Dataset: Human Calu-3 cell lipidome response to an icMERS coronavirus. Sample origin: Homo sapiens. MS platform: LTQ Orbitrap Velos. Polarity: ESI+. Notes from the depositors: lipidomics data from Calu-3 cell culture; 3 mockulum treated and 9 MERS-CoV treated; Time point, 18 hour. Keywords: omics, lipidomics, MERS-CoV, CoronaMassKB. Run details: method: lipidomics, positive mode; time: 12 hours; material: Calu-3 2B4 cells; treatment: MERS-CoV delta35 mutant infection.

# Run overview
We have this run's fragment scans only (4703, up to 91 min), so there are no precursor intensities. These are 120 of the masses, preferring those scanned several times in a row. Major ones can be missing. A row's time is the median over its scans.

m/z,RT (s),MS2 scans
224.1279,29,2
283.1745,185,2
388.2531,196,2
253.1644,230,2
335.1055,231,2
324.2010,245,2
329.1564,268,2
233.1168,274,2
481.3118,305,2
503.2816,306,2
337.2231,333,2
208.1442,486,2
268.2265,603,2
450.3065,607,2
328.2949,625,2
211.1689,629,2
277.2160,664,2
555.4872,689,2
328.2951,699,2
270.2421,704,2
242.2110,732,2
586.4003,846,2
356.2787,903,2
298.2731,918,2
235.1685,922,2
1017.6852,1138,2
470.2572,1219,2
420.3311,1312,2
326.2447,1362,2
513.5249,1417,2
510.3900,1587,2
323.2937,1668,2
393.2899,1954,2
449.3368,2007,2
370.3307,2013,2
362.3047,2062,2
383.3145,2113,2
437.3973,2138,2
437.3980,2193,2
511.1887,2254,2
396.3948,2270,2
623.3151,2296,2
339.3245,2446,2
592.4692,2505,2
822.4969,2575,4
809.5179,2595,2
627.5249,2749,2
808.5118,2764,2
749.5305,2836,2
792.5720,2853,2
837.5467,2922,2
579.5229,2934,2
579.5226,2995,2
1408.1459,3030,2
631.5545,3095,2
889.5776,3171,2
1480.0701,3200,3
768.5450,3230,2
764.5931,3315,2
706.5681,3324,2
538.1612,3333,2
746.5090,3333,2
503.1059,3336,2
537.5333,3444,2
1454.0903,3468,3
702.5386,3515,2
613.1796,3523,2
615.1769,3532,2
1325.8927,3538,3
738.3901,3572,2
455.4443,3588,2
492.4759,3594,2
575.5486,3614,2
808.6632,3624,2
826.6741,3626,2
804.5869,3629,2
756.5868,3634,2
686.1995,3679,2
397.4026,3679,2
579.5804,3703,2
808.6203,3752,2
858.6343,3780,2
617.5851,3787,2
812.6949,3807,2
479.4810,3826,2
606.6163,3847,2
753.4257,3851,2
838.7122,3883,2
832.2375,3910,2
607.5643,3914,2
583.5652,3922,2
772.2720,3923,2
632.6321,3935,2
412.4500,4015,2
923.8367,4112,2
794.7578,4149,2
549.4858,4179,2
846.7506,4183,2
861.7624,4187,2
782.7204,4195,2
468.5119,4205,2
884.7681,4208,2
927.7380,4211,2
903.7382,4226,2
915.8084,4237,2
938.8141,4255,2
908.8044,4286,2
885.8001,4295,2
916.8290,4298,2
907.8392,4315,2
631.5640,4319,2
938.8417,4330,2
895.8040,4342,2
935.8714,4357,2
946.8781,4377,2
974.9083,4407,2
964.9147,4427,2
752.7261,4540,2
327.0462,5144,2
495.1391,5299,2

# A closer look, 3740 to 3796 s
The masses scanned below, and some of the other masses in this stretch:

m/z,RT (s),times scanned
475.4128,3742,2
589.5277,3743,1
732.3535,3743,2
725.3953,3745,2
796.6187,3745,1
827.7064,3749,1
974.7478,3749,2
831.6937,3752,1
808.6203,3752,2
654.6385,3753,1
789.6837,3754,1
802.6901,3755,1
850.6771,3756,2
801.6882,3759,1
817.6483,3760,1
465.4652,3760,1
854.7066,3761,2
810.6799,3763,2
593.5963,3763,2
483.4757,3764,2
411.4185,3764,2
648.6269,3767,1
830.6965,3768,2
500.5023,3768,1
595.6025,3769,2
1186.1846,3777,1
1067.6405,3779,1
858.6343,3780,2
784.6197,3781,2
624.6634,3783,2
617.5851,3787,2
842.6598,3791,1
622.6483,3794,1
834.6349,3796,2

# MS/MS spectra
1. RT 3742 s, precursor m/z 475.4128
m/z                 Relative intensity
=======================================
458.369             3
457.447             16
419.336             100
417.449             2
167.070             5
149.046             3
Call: Tentative composition C31H55O3+. This scan alone may not settle the call. Some main peaks are unassigned, so the spectrum may be mixed.

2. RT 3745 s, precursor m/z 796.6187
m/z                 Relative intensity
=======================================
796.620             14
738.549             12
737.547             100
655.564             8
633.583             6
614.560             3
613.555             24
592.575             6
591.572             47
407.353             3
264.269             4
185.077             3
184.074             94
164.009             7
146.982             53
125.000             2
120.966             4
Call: Tentative composition C44H88NNaO7P+. Confidence 0.80.
Fragment ions:
- 796.620: precursor
- 737.547: C41H79NaO7P+ (C3H9N lost)
- 164.009: C2H8NNaO4P+
- 146.982: C2H5NaO4P+

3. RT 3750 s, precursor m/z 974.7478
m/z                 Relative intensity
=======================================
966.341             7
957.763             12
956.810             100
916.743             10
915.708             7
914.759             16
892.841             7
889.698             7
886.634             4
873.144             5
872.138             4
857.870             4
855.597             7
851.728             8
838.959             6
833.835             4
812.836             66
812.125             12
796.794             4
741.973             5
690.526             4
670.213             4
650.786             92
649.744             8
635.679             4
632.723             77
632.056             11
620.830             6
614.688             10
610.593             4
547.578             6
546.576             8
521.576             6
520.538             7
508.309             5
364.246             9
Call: Tentative composition C54H104NO13+. This scan alone may not settle the call.

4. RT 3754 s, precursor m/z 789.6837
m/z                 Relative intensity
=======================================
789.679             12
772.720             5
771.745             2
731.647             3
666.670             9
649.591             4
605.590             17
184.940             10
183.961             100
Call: Tentative composition C45H94N2O6P+. This ion alone may not settle the call. Some main peaks are unassigned, so the spectrum may be mixed.

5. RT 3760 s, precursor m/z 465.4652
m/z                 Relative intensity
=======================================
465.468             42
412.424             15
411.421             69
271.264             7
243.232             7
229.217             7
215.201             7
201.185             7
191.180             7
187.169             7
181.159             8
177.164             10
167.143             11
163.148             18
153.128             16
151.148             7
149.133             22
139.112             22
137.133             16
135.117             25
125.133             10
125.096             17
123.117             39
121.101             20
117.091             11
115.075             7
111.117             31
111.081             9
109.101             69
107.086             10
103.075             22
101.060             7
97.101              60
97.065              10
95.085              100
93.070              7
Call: Tentative composition C31H61O2+. This ion alone may not settle the call. Confidence 0.72.
Fragment ions:
- 465.468: precursor
- 411.421: C27H55O2+ (C4H6 lost)
- 271.264: C17H35O2+
- 243.232: C15H31O2+
- 229.217: C14H29O2+
- 215.201: C13H27O2+
- 201.185: C12H25O2+
- 191.180: C14H23+
- 187.169: C11H23O2+
- 181.159: C12H21O+
- 177.164: C13H21+
- 167.143: C11H19O+
- 163.148: C12H19+
- 153.128: C10H17O+
- 151.148: C11H19+
- 149.133: C11H17+
- 139.112: C9H15O+
- 137.133: C10H17+
- 135.117: C10H15+
- 125.133: C9H17+
- 125.096: C8H13O+
- 123.117: C9H15+
- 121.101: C9H13+
- 117.091: C6H13O2+
- 115.075: C6H11O2+
- 111.117: C8H15+
- 111.081: C7H11O+
- 109.101: C8H13+
- 107.086: C8H11+
- 103.075: C5H11O2+
- 101.060: C5H9O2+
- 97.101: C7H13+
- 97.065: C6H9O+
- 95.085: C7H11+
- 93.070: C7H9+

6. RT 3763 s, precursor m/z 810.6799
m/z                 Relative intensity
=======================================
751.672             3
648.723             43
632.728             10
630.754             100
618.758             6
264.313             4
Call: Composition C48H92NO8+; not identified further. This scan alone may not settle the call. Some main peaks are unassigned, so the spectrum may be mixed.

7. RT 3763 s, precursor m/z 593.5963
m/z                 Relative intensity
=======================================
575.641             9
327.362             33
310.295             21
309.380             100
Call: Tentative composition C38H77N2O2+. This scan alone may not settle the call. Some main peaks are unassigned, so the spectrum may be mixed.

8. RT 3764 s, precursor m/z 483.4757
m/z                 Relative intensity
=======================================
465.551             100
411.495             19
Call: Tentative composition C31H63O3+. This scan alone may not settle the call. Some main peaks are unassigned, so the spectrum may be mixed.

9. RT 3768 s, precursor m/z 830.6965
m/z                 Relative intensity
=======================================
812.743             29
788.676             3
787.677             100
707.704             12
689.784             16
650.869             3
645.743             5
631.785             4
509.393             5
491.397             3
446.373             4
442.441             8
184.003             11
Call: Composition C48H97NO7P+; not identified further. This scan alone may not settle the call.

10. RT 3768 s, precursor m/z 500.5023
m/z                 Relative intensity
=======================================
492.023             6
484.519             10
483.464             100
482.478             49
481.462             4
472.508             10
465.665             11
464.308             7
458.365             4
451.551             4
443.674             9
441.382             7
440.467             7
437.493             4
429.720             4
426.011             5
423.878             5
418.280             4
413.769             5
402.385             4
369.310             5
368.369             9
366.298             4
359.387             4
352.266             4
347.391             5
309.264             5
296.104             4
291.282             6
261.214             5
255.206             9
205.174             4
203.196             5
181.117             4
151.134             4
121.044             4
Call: Tentative composition C31H66NO3+.

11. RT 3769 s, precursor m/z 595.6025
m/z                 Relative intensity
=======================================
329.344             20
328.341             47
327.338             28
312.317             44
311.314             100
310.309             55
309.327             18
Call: Tentative composition C38H77N2O2+. The selected precursor is its M+2 isotope peak.

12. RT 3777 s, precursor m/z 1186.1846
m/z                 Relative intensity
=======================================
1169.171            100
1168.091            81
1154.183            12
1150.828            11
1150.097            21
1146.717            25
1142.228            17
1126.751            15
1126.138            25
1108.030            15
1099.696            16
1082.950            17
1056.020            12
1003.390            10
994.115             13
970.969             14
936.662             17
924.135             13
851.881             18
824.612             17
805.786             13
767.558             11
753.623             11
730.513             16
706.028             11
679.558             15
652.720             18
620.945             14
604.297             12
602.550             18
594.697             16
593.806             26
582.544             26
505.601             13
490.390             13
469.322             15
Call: Tentative composition C76H153N4O4+. This ion alone may not settle the call.

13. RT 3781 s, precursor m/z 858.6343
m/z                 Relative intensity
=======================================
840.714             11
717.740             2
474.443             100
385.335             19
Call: Tentatively the lipid PE 46:6 (C51H90NO8P, [M+H-H2O]+). Confidence 0.56.
Fragment ions:
- 385.335: C26H43NO+•

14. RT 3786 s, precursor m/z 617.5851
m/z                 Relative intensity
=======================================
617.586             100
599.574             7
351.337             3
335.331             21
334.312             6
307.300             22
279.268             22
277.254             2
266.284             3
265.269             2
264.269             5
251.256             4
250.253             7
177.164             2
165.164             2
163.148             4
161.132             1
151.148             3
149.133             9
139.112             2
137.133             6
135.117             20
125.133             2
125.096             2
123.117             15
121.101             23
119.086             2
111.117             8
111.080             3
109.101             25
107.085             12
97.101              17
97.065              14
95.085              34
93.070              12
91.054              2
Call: Tentative composition C41H77O3+. This scan alone may not settle the call. Confidence 0.75.
Fragment ions:
- 617.586: precursor
- 599.574: C41H75O2+ (H2O lost)
- 335.331: C23H43O+
- 307.300: C21H39O+
- 279.268: C19H35O+
- 277.254: C19H33O+
- 177.164: C13H21+
- 165.164: C12H21+
- 163.148: C12H19+
- 161.132: C12H17+
- 151.148: C11H19+
- 149.133: C11H17+
- 139.112: C9H15O+
- 137.133: C10H17+
- 135.117: C10H15+
- 125.133: C9H17+
- 125.096: C8H13O+
- 123.117: C9H15+
- 121.101: C9H13+
- 119.086: C9H11+
- 111.117: C8H15+
- 111.080: C7H11O+
- 109.101: C8H13+
- 107.085: C8H11+
- 97.101: C7H13+
- 97.065: C6H9O+
- 95.085: C7H11+
- 93.070: C7H9+
- 91.054: C7H7+

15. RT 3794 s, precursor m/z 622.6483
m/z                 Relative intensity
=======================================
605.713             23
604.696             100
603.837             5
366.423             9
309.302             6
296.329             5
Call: Composition C41H84NO2+; not identified further. This scan alone may not settle the call.

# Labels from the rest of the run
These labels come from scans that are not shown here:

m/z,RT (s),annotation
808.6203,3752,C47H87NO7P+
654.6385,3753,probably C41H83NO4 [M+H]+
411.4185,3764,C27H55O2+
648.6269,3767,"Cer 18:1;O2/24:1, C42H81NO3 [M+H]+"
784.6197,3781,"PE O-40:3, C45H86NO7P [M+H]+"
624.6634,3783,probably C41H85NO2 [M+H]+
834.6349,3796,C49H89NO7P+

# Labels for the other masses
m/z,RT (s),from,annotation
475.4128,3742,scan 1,tentatively C31H55O3+ (the spectrum may be mixed)
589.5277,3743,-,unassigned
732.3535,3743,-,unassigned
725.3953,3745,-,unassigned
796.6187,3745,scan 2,tentatively C44H88NNaO7P+
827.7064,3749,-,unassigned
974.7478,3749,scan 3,tentatively C54H104NO13+
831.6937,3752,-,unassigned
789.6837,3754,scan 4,tentatively C45H94N2O6P+ (the spectrum may be mixed)
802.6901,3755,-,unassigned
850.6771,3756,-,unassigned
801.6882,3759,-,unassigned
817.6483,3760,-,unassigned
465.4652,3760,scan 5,tentatively C31H61O2+
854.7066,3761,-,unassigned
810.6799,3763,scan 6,probably C48H92NO8+ (the spectrum may be mixed)
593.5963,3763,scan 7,tentatively C38H77N2O2+ (the spectrum may be mixed)
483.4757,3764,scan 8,tentatively C31H63O3+ (the spectrum may be mixed)
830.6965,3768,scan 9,probably C48H97NO7P+
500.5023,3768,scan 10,tentatively C31H66NO3+
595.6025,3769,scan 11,perhaps an isotope peak of C38H77N2O2+
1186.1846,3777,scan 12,tentatively C76H153N4O4+
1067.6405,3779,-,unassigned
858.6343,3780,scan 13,"tentatively PE 46:6, C51H90NO8P [M+H-H2O]+"
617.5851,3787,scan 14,tentatively C41H77O3+
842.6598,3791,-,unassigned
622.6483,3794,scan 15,probably C41H84NO2+